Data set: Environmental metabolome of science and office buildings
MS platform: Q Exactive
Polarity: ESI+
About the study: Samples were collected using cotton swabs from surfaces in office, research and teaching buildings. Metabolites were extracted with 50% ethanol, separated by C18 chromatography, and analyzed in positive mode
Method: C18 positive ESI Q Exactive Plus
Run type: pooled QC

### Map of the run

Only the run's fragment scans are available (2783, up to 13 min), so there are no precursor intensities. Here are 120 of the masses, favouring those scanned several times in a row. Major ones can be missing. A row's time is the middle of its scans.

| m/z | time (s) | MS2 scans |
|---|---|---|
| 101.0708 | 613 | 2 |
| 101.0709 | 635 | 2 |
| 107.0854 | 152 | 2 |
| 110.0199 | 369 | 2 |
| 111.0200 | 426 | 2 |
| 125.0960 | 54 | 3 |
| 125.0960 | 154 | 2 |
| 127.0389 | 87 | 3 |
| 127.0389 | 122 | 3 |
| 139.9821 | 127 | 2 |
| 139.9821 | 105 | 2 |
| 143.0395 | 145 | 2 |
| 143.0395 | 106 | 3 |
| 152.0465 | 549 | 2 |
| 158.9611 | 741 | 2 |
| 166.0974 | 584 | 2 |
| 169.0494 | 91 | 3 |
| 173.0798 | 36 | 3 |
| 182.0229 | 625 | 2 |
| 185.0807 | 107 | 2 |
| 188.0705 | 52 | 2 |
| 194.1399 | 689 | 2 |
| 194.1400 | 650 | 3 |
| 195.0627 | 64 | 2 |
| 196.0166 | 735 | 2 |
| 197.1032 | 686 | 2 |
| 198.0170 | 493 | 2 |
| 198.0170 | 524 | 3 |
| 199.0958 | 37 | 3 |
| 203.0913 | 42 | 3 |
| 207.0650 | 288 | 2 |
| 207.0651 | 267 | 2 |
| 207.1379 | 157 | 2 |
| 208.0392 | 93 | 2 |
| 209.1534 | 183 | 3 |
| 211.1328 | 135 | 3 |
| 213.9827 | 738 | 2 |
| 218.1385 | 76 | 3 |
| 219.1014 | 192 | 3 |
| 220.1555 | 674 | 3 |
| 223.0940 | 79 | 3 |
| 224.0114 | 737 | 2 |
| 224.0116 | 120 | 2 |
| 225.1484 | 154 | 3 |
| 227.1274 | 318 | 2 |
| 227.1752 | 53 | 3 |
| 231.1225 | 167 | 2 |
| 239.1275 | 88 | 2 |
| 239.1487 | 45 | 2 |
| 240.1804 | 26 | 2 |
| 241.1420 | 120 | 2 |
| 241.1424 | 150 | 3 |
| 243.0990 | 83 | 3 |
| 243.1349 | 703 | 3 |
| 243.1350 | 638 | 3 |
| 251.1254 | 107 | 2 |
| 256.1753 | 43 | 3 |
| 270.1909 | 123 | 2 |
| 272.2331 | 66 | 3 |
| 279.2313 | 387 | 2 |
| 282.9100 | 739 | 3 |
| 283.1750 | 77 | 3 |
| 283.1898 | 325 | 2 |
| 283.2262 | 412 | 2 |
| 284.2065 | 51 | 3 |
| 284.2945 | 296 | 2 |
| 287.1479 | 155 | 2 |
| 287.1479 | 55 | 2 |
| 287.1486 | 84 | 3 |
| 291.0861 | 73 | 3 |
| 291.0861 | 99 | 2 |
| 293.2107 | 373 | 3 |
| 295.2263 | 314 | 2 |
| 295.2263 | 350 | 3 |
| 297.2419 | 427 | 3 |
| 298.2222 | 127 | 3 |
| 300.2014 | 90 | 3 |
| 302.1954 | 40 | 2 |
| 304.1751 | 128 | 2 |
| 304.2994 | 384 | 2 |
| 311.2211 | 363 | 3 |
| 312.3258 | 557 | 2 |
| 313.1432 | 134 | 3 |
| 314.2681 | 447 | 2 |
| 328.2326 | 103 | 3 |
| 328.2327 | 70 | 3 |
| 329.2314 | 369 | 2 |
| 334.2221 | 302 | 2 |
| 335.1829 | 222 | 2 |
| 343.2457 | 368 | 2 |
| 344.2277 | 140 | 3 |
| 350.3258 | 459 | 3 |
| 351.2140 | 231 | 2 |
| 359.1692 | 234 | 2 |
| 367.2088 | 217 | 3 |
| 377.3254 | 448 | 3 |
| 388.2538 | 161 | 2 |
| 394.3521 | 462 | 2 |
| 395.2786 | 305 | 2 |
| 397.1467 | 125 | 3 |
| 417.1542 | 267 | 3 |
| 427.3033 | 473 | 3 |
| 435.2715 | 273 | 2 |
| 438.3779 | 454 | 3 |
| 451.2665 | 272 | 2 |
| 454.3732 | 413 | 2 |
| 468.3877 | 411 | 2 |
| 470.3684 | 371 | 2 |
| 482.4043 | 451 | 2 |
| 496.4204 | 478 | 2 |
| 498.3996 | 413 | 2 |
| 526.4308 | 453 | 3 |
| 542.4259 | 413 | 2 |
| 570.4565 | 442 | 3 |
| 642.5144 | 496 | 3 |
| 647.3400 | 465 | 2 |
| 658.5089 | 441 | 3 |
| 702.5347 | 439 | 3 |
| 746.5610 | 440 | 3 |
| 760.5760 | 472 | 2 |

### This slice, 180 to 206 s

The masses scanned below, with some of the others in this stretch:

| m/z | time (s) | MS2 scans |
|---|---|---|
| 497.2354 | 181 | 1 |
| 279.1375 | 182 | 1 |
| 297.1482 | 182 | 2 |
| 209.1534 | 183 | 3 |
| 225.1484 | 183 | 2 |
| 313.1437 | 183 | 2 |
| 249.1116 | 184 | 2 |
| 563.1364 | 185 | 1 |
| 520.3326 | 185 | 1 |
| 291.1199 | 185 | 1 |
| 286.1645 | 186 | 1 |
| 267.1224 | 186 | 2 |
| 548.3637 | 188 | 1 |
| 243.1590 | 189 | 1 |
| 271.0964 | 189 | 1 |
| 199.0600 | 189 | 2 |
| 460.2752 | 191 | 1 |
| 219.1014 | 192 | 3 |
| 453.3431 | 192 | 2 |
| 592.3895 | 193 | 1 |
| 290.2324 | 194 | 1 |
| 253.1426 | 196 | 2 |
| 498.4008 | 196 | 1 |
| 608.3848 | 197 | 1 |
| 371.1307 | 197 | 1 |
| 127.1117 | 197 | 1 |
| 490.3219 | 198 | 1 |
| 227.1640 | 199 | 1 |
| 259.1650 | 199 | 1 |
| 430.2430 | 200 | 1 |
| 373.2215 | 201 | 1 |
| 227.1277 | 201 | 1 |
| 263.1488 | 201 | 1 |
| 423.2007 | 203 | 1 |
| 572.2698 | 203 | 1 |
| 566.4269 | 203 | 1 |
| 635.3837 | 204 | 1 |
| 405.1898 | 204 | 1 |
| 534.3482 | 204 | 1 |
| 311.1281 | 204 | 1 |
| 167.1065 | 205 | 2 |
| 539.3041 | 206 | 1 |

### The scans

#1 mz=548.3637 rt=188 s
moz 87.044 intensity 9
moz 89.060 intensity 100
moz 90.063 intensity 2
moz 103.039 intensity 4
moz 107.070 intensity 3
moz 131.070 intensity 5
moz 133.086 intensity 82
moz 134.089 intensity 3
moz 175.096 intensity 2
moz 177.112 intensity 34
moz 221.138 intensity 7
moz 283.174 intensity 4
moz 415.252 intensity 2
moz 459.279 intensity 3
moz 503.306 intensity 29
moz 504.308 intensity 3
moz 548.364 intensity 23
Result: C24H54NO12+; most likely C24H50O12 as [M+NH4]+. No structure assigned.
Possible structures for C24H50O12 [M+NH4]+ (probability):
  CCOCCOCCOCCOCCOCCOCCOCCOCCOCCOCCOCCO (in silico) 0.13
  not listed 0.87
Assigned peaks:
  m/z 548.364 precursor
  m/z 503.306 C22H47O12+ (loss of C2H7N)
  m/z 221.138 C10H21O5+
  m/z 177.112 C8H17O4+
  m/z 133.086 C6H13O3+
  m/z 131.070 C6H11O3+
  m/z 89.060 C4H9O2+
  m/z 87.044 C4H7O2+

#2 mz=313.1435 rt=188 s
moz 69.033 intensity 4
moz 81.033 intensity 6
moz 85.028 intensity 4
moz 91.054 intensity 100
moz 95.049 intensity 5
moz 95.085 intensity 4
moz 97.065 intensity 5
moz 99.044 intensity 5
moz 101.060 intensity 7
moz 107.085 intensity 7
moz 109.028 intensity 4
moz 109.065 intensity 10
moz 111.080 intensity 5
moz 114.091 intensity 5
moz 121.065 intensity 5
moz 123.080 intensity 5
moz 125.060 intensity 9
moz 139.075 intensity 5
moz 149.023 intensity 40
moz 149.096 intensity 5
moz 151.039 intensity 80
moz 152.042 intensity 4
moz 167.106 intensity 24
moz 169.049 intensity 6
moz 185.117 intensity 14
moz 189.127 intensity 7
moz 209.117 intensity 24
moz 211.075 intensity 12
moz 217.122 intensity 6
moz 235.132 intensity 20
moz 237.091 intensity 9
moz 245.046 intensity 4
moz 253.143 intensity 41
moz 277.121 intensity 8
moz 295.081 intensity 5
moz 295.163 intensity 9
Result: Ion formula C19H21O4+; adduct and structure open. Class: Benzene and substituted derivatives.
Assigned peaks:
  m/z 237.091 C16H13O2+ (loss of C3H8O2)
  m/z 217.122 C14H17O2+ (loss of C5H4O2)
  m/z 211.075 C14H11O2+
  m/z 209.117 C12H17O3+
  m/z 189.127 C13H17O+
  m/z 169.049 C8H9O4+
  m/z 167.106 C10H15O2+
  m/z 151.039 C8H7O3+
  m/z 149.096 C10H13O+
  m/z 149.023 C8H5O3+
  m/z 139.075 C8H11O2+
  m/z 125.060 C7H9O2+
  m/z 123.080 C8H11O+
  m/z 121.065 C8H9O+
  m/z 111.080 C7H11O+
  m/z 109.065 C7H9O+
  m/z 109.028 C6H5O2+
  m/z 107.085 C8H11+
  m/z 101.060 C5H9O2+
  m/z 99.044 C5H7O2+
  m/z 97.065 C6H9O+
  m/z 95.085 C7H11+
  m/z 95.049 C6H7O+
  m/z 91.054 C7H7+
  m/z 85.028 C4H5O2+
  m/z 81.033 C5H5O+
  m/z 69.033 C4H5O+

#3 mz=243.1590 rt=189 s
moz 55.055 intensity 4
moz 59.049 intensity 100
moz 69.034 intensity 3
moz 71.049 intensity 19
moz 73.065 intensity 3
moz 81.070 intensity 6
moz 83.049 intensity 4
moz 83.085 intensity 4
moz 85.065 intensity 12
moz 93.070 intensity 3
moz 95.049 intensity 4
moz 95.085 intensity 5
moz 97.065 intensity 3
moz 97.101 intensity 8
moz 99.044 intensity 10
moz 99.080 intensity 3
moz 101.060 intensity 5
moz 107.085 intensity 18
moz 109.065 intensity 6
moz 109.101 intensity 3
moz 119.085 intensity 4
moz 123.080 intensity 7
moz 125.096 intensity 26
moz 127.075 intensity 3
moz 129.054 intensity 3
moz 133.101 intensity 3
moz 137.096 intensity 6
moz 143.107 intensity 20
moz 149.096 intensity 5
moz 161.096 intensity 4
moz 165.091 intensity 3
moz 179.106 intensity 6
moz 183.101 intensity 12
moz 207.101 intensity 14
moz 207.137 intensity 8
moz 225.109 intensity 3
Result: Ion formula C13H23O4+; adduct and structure open.
Assigned peaks:
  m/z 207.137 C13H19O2+ (loss of 2 H2O)
  m/z 183.101 C10H15O3+ (loss of C3H8O)
  m/z 179.106 C11H15O2+
  m/z 161.096 C11H13O+
  m/z 149.096 C10H13O+
  m/z 143.107 C8H15O2+
  m/z 137.096 C9H13O+
  m/z 125.096 C8H13O+
  m/z 123.080 C8H11O+
  m/z 119.085 C9H11+
  m/z 109.065 C7H9O+
  m/z 107.085 C8H11+
  m/z 101.060 C5H9O2+
  m/z 99.044 C5H7O2+
  m/z 97.101 C7H13+
  m/z 95.085 C7H11+
  m/z 85.065 C5H9O+
  m/z 81.070 C6H9+
  m/z 71.049 C4H7O+
  m/z 59.049 C3H7O+
  m/z 55.055 C4H7+

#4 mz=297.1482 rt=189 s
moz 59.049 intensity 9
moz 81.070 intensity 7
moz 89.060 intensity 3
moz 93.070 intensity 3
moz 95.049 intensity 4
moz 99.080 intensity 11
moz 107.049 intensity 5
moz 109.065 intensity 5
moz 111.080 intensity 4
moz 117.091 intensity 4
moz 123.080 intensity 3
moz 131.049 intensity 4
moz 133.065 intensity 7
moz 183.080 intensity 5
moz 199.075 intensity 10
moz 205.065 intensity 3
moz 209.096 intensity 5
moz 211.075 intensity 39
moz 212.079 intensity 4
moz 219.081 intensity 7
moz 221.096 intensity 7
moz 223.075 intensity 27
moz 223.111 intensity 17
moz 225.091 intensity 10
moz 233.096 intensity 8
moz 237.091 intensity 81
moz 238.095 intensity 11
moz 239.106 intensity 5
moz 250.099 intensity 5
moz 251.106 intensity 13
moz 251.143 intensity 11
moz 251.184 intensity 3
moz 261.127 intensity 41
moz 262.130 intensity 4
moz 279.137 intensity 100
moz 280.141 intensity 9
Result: Ion formula C19H21O3+; adduct and structure open.
Assigned peaks:
  m/z 279.137 C19H19O2+ (loss of H2O)
  m/z 261.127 C19H17O+ (loss of 2 H2O)
  m/z 251.143 C18H19O+ (loss of CH2O2)
  m/z 251.106 C17H15O2+ (loss of C2H6O)
  m/z 239.106 C16H15O2+ (loss of C3H6O)
  m/z 237.091 C16H13O2+ (loss of C3H8O)
  m/z 233.096 C17H13O+
  m/z 225.091 C15H13O2+ (loss of C4H8O)
  m/z 223.111 C16H15O+ (loss of C3H6O2)
  m/z 223.075 C15H11O2+ (loss of C4H10O)
  m/z 221.096 C16H13O+ (loss of C3H8O2)
  m/z 219.081 C16H11O+
  m/z 211.075 C14H11O2+ (loss of C5H10O)
  m/z 209.096 C15H13O+ (loss of C4H8O2)
  m/z 199.075 C13H11O2+ (loss of C6H10O)
  m/z 183.080 C13H11O+
  m/z 133.065 C9H9O+
  m/z 111.080 C7H11O+
  m/z 109.065 C7H9O+
  m/z 107.049 C7H7O+
  m/z 99.080 C6H11O+
  m/z 81.070 C6H9+
  m/z 59.049 C3H7O+

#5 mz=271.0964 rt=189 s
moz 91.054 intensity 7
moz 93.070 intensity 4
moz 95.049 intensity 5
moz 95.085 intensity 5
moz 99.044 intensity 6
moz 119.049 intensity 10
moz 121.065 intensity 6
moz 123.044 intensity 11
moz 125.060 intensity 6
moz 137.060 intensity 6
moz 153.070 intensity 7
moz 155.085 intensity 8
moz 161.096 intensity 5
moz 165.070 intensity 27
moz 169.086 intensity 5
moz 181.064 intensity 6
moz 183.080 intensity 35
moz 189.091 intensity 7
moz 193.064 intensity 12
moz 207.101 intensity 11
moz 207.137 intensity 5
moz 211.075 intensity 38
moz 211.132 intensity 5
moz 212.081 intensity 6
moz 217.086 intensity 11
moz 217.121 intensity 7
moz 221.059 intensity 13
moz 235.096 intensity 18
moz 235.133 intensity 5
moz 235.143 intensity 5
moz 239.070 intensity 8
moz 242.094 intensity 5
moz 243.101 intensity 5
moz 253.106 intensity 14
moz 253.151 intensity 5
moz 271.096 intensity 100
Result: Ion formula C16H15O4+; adduct and structure open.
Assigned peaks:
  m/z 271.096 precursor
  m/z 243.101 C15H15O3+ (loss of CO)
  m/z 242.094 C15H14O3+•
  m/z 239.070 C15H11O3+ (loss of CH4O)
  m/z 221.059 C15H9O2+
  m/z 217.086 C13H13O3+ (loss of C3H2O)
  m/z 211.075 C14H11O2+ (loss of C2H4O2)
  m/z 193.064 C14H9O+ (loss of C2H6O3)
  m/z 189.091 C12H13O2+ (loss of C4H2O2)
  m/z 183.080 C13H11O+ (loss of C3H4O3)
  m/z 181.064 C13H9O+ (loss of C3H6O3)
  m/z 165.070 C13H9+
  m/z 155.085 C12H11+
  m/z 153.070 C12H9+
  m/z 137.060 C8H9O2+
  m/z 125.060 C7H9O2+
  m/z 123.044 C7H7O2+
  m/z 121.065 C8H9O+
  m/z 119.049 C8H7O+
  m/z 99.044 C5H7O2+
  m/z 95.049 C6H7O+
  m/z 93.070 C7H9+
  m/z 91.054 C7H7+

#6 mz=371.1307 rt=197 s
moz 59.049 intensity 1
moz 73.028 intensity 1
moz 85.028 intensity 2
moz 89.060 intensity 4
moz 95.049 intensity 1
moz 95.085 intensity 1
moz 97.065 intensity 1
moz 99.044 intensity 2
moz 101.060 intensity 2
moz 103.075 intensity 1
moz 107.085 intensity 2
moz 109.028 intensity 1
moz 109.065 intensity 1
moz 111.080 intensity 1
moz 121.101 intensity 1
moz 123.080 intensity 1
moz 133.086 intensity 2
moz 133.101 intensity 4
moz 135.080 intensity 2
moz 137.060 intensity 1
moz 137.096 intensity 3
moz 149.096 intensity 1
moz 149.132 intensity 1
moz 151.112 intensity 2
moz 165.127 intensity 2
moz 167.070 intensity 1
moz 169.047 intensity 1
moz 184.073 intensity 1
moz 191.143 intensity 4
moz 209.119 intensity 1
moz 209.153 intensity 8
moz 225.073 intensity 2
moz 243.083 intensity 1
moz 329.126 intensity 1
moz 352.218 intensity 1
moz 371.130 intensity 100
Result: C15H24NaO9+; most likely C15H24O9 as [M+Na]+. No structure assigned.
Assigned peaks:
  m/z 371.130 precursor
  m/z 243.083 C9H16NaO6+
  m/z 225.073 C9H14NaO5+
  m/z 209.153 C13H21O2+
  m/z 191.143 C13H19O+
  m/z 169.047 C6H10NaO4+
  m/z 167.070 C9H11O3+
  m/z 165.127 C11H17O+
  m/z 151.112 C10H15O+
  m/z 149.132 C11H17+
  m/z 149.096 C10H13O+
  m/z 137.096 C9H13O+
  m/z 137.060 C8H9O2+
  m/z 135.080 C9H11O+
  m/z 133.101 C10H13+
  m/z 133.086 C6H13O3+
  m/z 123.080 C8H11O+
  m/z 121.101 C9H13+
  m/z 111.080 C7H11O+
  m/z 109.065 C7H9O+
  m/z 109.028 C6H5O2+
  m/z 107.085 C8H11+
  m/z 103.075 C5H11O2+
  m/z 101.060 C5H9O2+
  m/z 99.044 C5H7O2+
  m/z 97.065 C6H9O+
  m/z 95.085 C7H11+
  m/z 95.049 C6H7O+
  m/z 89.060 C4H9O2+
  m/z 85.028 C4H5O2+
  m/z 73.028 C3H5O2+
  m/z 59.049 C3H7O+

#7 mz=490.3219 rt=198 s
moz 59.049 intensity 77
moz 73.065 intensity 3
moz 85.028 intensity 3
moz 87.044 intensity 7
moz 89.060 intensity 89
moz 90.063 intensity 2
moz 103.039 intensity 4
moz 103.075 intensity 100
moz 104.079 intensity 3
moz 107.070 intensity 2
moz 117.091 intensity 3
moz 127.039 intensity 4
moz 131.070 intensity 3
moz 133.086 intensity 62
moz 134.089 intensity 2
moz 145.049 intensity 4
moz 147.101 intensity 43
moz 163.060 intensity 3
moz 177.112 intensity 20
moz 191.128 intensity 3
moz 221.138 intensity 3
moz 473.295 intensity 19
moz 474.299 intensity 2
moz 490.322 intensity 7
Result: Likely COCCOCCOCCOCCOCCOCCOCCOCCOCCOCCO (C21H44O11, [M+NH4]+). Class: Organooxygen compounds.
Possible structures for C21H44O11 [M+NH4]+ (probability):
  COCCOCCOCCOCCOCCOCCOCCOCCOCCOCCO 0.73
  not listed 0.27
Assigned peaks:
  m/z 490.322 precursor
  m/z 473.295 C21H45O11+ (loss of NH3)
  m/z 177.112 C8H17O4+
  m/z 147.101 C7H15O3+
  m/z 133.086 C6H13O3+
  m/z 127.039 C6H7O3+
  m/z 103.075 C5H11O2+
  m/z 89.060 C4H9O2+
  m/z 87.044 C4H7O2+
  m/z 59.049 C3H7O+

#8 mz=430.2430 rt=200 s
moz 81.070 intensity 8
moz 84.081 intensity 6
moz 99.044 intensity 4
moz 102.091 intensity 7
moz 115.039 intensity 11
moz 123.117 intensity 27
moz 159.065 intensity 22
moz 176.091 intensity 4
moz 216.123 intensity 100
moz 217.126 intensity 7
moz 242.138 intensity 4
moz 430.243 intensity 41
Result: Likely COC(=O)CCC(=O)OCCN1C(C)(C)CC(OC(=O)CCC(=O)OC)CC1(C)C (C21H35NO8, [M+H]+). Class: Carboxylic acids and derivatives.
Possible structures for C21H35NO8 [M+H]+ (probability):
  COC(=O)CCC(=O)OCCN1C(C)(C)CC(OC(=O)CCC(=O)OC)CC1(C)C 0.78
  not listed 0.22
Assigned peaks:
  m/z 430.243 precursor
  m/z 216.123 C10H18NO4+
  m/z 176.091 C7H14NO4+
  m/z 159.065 C7H11O4+
  m/z 123.117 C9H15+
  m/z 115.039 C5H7O3+
  m/z 102.091 C5H12NO+
  m/z 84.081 C5H10N+ tetrahydropyridinium (piperidine type)
  m/z 81.070 C6H9+

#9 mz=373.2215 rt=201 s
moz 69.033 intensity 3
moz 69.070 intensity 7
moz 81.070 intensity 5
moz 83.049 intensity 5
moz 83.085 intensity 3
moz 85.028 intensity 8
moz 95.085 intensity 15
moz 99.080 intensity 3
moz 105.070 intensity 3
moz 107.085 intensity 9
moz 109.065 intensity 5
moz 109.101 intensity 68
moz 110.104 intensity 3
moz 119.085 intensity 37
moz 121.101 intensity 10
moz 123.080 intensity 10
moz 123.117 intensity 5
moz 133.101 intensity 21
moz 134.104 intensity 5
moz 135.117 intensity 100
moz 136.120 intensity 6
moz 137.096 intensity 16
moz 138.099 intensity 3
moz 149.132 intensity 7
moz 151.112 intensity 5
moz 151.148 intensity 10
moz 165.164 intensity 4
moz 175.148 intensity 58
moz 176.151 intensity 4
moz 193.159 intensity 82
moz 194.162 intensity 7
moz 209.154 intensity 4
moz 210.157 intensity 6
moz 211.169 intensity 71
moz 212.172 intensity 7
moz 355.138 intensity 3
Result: C19H33O7+; most likely C19H32O7 as [M+H]+. No structure assigned. Class: Fatty Acyls.
Possible structures for C19H32O7 [M+H]+ (probability):
  CC1=CC(=O)CC(C)(C)C1CCC(C)OC1OC(CO)C(O)C(O)C1O 0.12
  not listed 0.88
Assigned peaks:
  m/z 211.169 C13H23O2+
  m/z 193.159 C13H21O+
  m/z 175.148 C13H19+
  m/z 151.148 C11H19+
  m/z 151.112 C10H15O+
  m/z 149.132 C11H17+
  m/z 137.096 C9H13O+
  m/z 135.117 C10H15+
  m/z 133.101 C10H13+
  m/z 123.117 C9H15+
  m/z 123.080 C8H11O+
  m/z 121.101 C9H13+
  m/z 119.085 C9H11+
  m/z 109.101 C8H13+
  m/z 109.065 C7H9O+
  m/z 107.085 C8H11+
  m/z 95.085 C7H11+
  m/z 85.028 C4H5O2+
  m/z 83.049 C5H7O+
  m/z 81.070 C6H9+
  m/z 69.070 C5H9+

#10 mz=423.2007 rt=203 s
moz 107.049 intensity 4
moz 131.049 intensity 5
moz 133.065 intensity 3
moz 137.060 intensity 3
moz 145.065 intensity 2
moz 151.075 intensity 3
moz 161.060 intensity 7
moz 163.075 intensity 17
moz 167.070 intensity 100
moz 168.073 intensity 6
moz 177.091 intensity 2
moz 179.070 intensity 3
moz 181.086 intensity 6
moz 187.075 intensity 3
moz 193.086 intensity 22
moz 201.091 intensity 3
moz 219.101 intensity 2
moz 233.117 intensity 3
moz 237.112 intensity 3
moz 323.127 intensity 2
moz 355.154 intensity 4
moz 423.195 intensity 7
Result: [M+H]+ of C22H30O8; best candidate, uncertain: 5,5'-Dimethoxysecoisolariciresinol, COc1cc(CC(CO)C(CO)Cc2cc(OC)c(O)c(OC)c2)cc(OC)c1O. Class: Dibenzylbutane lignans.
Possible structures for C22H30O8 [M+H]+ (probability):
  5,5'-Dimethoxysecoisolariciresinol, COc1cc(CC(CO)C(CO)Cc2cc(OC)c(O)c(OC)c2)cc(OC)c1O 0.56
  COc1cc(CC(O)C(O)CC(O)CCc2cc(OC)c(O)c(OC)c2)ccc1O 0.04
  not listed 0.40
Assigned peaks:
  m/z 355.154 C21H23O5+
  m/z 193.086 C11H13O3+
  m/z 181.086 C10H13O3+
  m/z 167.070 C9H11O3+
  m/z 163.075 C10H11O2+
  m/z 161.060 C10H9O2+
  m/z 131.049 C9H7O+
  m/z 107.049 C7H7O+

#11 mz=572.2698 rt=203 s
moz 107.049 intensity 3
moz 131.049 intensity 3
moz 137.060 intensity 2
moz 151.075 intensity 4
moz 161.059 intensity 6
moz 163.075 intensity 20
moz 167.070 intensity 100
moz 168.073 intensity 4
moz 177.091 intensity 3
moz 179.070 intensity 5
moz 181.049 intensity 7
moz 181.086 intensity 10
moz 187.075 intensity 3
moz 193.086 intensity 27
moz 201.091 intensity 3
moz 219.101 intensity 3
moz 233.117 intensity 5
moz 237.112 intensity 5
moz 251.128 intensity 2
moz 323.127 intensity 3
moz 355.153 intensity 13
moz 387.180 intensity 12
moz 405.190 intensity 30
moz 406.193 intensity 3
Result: Tentatively Ssioriside, COc1cc(CC(CO)C(COC2OCC(O)C(O)C2O)Cc2cc(OC)c(O)c(OC)c2)cc(OC)c1O or a related isomer (C27H38O12, [M+NH4]+). Class: Lignan glycosides.
Assigned peaks:
  m/z 405.190 C22H29O7+
  m/z 237.112 C13H17O4+
  m/z 233.117 C14H17O3+
  m/z 193.086 C11H13O3+
  m/z 181.086 C10H13O3+
  m/z 181.049 C9H9O4+
  m/z 179.070 C10H11O3+
  m/z 167.070 C9H11O3+
  m/z 163.075 C10H11O2+
  m/z 161.059 C10H9O2+
  m/z 151.075 C9H11O2+

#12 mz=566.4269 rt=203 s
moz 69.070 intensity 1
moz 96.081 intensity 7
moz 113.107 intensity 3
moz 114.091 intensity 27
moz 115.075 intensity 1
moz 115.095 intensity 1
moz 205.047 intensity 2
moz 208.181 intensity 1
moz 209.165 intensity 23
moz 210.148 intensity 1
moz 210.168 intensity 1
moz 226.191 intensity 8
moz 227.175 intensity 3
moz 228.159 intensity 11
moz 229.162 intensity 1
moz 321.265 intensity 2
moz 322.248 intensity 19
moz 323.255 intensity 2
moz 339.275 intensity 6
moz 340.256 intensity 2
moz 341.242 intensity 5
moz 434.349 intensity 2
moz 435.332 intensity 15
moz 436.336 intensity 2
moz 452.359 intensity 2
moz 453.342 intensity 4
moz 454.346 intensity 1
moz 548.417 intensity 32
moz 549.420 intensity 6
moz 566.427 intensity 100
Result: [M+H]+ of C30H55N5O5; best candidate, uncertain: O=C1CCCCCNC(=O)CCCCCNC(=O)CCCCCNC(=O)CCCCCNC(=O)CCCCCN1.
Possible structures for C30H55N5O5 [M+H]+ (probability):
  O=C1CCCCCNC(=O)CCCCCNC(=O)CCCCCNC(=O)CCCCCNC(=O)CCCCCN1 0.58
  not listed 0.42
Assigned peaks:
  m/z 566.427 precursor
  m/z 548.417 C30H54N5O4+ (loss of H2O)
  m/z 453.342 C24H45N4O4+
  m/z 452.359 C24H46N5O3+
  m/z 435.332 C24H43N4O3+
  m/z 434.349 C24H44N5O2+
  m/z 341.242 C18H33N2O4+
  m/z 340.256 C13H34N5O5+
  m/z 339.275 C18H35N4O2+
  m/z 322.248 C18H32N3O2+
  m/z 321.265 C18H33N4O+
  m/z 228.159 C12H22NO3+
  m/z 227.175 C12H23N2O2+
  m/z 226.191 C12H24N3O+
  m/z 209.165 C12H21N2O+
  m/z 208.181 C12H22N3+
  m/z 114.091 C6H12NO+
  m/z 113.107 C6H13N2+
  m/z 96.081 C6H10N+

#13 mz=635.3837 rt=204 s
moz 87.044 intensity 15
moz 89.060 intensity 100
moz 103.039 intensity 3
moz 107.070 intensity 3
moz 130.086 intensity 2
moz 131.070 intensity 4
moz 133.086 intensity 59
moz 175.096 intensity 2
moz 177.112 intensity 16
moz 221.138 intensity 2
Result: Likely HO-PEG14-OH, OCCOCCOCCOCCOCCOCCOCCOCCOCCOCCOCCOCCOCCOCCO (C28H58O15, [M+H]+). Class: Organooxygen compounds.
Possible structures for C28H58O15 [M+H]+ (probability):
  HO-PEG14-OH, OCCOCCOCCOCCOCCOCCOCCOCCOCCOCCOCCOCCOCCOCCO 0.83
  not listed 0.17
Assigned peaks:
  m/z 177.112 C8H17O4+
  m/z 133.086 C6H13O3+
  m/z 89.060 C4H9O2+
  m/z 87.044 C4H7O2+

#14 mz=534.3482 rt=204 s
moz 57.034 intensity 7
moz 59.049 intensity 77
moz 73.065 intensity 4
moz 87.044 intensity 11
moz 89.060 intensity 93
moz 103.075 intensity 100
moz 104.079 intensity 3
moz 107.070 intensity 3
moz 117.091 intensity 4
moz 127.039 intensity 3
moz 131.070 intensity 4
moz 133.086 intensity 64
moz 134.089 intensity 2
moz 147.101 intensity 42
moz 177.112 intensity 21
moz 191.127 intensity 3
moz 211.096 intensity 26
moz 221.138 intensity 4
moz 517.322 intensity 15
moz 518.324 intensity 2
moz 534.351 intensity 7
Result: Likely COCCOCCOCCOCCOCCOCCOCCOCCOCCOCCOCCO (C23H48O12, [M+NH4]+). Class: Organooxygen compounds.
Possible structures for C23H48O12 [M+NH4]+ (probability):
  COCCOCCOCCOCCOCCOCCOCCOCCOCCOCCOCCO 0.72
  not listed 0.28
Assigned peaks:
  m/z 534.351 precursor
  m/z 517.322 C23H49O12+ (loss of NH3)
  m/z 221.138 C10H21O5+
  m/z 211.096 C11H15O4+
  m/z 177.112 C8H17O4+
  m/z 147.101 C7H15O3+
  m/z 133.086 C6H13O3+
  m/z 117.091 C6H13O2+
  m/z 103.075 C5H11O2+
  m/z 89.060 C4H9O2+
  m/z 87.044 C4H7O2+
  m/z 59.049 C3H7O+
  m/z 57.034 C3H5O+

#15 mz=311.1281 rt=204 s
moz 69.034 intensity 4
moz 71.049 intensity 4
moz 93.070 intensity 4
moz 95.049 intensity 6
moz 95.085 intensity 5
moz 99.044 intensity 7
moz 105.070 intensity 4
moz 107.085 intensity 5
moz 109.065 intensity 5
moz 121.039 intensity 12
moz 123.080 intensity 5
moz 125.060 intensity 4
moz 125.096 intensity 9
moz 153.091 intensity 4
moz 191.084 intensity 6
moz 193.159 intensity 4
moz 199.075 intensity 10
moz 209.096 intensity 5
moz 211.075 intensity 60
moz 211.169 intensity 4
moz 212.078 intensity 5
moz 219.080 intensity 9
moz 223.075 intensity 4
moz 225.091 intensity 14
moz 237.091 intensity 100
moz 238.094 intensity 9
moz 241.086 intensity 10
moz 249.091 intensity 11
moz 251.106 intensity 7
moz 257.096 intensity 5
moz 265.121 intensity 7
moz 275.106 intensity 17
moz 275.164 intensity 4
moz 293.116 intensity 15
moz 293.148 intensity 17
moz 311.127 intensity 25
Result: C19H19O4+; most likely C19H18O4 as [M+H]+. No structure assigned.
Possible structures for C19H18O4 [M+H]+ (probability):
  O=C1C=CCCc2ccc(O)c(c2)-c2cc(ccc2O)CC1O 0.04
  O=C1Cc2ccc(O)c(c2)-c2cc(ccc2O)CCCC2OC12 0.04
  O=C1CCc2ccc(O)c(c2)-c2cc(ccc2O)CCC2OC12 0.04
  O=C1C=CC(O)Cc2ccc(O)c(c2)-c2cc(ccc2O)CC1 0.03
  not listed 0.85
Assigned peaks:
  m/z 311.127 precursor
  m/z 293.116 C19H17O3+ (loss of H2O)
  m/z 275.106 C19H15O2+ (loss of 2 H2O)
  m/z 265.121 C18H17O2+ (loss of CH2O2)
  m/z 257.096 C19H13O+ (loss of 3 H2O)
  m/z 251.106 C17H15O2+ (loss of C2H4O2)
  m/z 249.091 C17H13O2+ (loss of C2H6O2)
  m/z 241.086 C15H13O3+ (loss of C4H6O)
  m/z 237.091 C16H13O2+ (loss of C3H6O2)
  m/z 225.091 C15H13O2+ (loss of C4H6O2)
  m/z 223.075 C15H11O2+ (loss of C4H8O2)
  m/z 219.080 C16H11O+ (loss of C3H8O3)
  m/z 211.075 C14H11O2+
  m/z 209.096 C15H13O+
  m/z 199.075 C13H11O2+
  m/z 125.096 C8H13O+
  m/z 125.060 C7H9O2+
  m/z 123.080 C8H11O+
  m/z 109.065 C7H9O+
  m/z 107.085 C8H11+
  m/z 99.044 C5H7O2+
  m/z 95.085 C7H11+
  m/z 95.049 C6H7O+
  m/z 93.070 C7H9+
  m/z 71.049 C4H7O+
  m/z 69.034 C4H5O+

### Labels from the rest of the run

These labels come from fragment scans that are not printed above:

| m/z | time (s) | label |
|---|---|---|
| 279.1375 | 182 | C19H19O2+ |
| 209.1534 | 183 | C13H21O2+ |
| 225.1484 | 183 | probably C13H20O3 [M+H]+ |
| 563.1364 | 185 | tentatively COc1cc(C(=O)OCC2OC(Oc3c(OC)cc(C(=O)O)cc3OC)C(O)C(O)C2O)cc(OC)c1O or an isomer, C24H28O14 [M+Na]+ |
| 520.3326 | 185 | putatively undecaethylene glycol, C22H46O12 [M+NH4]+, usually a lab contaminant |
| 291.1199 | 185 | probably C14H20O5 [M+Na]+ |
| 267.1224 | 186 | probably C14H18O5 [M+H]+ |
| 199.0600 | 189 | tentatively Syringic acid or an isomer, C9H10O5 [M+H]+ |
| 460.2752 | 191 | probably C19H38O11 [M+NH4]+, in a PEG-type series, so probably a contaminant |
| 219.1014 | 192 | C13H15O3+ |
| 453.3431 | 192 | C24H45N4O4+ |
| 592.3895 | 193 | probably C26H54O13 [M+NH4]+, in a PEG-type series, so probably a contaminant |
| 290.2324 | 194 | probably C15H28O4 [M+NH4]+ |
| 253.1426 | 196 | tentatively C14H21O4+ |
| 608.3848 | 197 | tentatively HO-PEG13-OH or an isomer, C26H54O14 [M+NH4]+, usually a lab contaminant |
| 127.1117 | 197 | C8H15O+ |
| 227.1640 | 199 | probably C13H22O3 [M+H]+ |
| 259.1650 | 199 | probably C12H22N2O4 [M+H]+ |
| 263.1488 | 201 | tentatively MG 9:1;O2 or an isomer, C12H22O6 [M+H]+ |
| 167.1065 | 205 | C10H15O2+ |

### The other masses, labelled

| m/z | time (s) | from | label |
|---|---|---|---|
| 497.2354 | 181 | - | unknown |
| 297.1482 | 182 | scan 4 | C19H21O3+ |
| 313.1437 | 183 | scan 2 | C19H21O4+ |
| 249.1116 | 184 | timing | probably [M+H-H2O]+ of the molecule that gives 267.1224 (C14H18O5) |
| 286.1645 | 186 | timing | probably [M+NH4]+ of the molecule that gives 291.1199 (C14H20O5) |
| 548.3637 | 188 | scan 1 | probably C24H50O12 [M+NH4]+, in a PEG-type series, so probably a contaminant |
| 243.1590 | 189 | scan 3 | C13H23O4+ |
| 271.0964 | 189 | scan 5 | C16H15O4+ |
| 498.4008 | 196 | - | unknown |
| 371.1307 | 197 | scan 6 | probably C15H24O9 [M+Na]+ |
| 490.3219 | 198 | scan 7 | likely COCCOCCOCCOCCOCCOCCOCCOCCOCCOCCO, C21H44O11 [M+NH4]+, usually a lab contaminant |
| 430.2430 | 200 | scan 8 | likely COC(=O)CCC(=O)OCCN1C(C)(C)CC(OC(=O)CCC(=O)OC)CC1(C)C, C21H35NO8 [M+H]+, usually a lab contaminant |
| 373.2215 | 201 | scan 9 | probably C19H32O7 [M+H]+ |
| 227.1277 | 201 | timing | probably [M+H-2H2O]+ of the molecule that gives 263.1488 (tentatively MG 9:1;O2 or an isomer) |
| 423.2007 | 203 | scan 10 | tentatively 5,5'-Dimethoxysecoisolariciresinol, C22H30O8 [M+H]+ |
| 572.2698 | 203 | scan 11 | tentatively Ssioriside or an isomer, C27H38O12 [M+NH4]+ |
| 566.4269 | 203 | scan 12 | tentatively O=C1CCCCCNC(=O)CCCCCNC(=O)CCCCCNC(=O)CCCCCNC(=O)CCCCCN1, C30H55N5O5 [M+H]+, usually a lab contaminant |
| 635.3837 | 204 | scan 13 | likely HO-PEG14-OH, C28H58O15 [M+H]+, usually a lab contaminant |
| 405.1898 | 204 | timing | probably [M+H-H2O]+ of the molecule that gives 423.2007 (tentatively 5,5'-Dimethoxysecoisolariciresinol) |
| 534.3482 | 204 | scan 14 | likely COCCOCCOCCOCCOCCOCCOCCOCCOCCOCCOCCO, C23H48O12 [M+NH4]+, usually a lab contaminant |
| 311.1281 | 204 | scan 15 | probably C19H18O4 [M+H]+ |
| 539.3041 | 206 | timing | probably [M+Na]+ of the molecule that gives 534.3482 (likely COCCOCCOCCOCCOCCOCCOCCOCCOCCOCCOCCO), usually a lab contaminant |

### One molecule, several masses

- At 185 s, 2 masses probably come from one molecule, C14H20O5: 291.1199 [M+Na]+ and 286.1645 [M+NH4]+.
- At 186 s, 2 masses probably come from one molecule, C14H18O5: 267.1224 [M+H]+ and 249.1116 [M+H-H2O]+.
- At 201 s, 2 masses probably come from one molecule, tentatively MG 9:1;O2 or an isomer (C12H22O6): 263.1488 [M+H]+ and 227.1277 [M+H-2H2O]+.
- At 203 s, 2 masses probably come from one molecule, tentatively 5,5'-Dimethoxysecoisolariciresinol (C22H30O8): 423.2007 [M+H]+ and 405.1898 [M+H-H2O]+.
- At 204 s, 2 masses probably come from one molecule, likely COCCOCCOCCOCCOCCOCCOCCOCCOCCOCCOCCO (C23H48O12), usually a lab contaminant: 534.3482 [M+NH4]+ and 539.3041 [M+Na]+.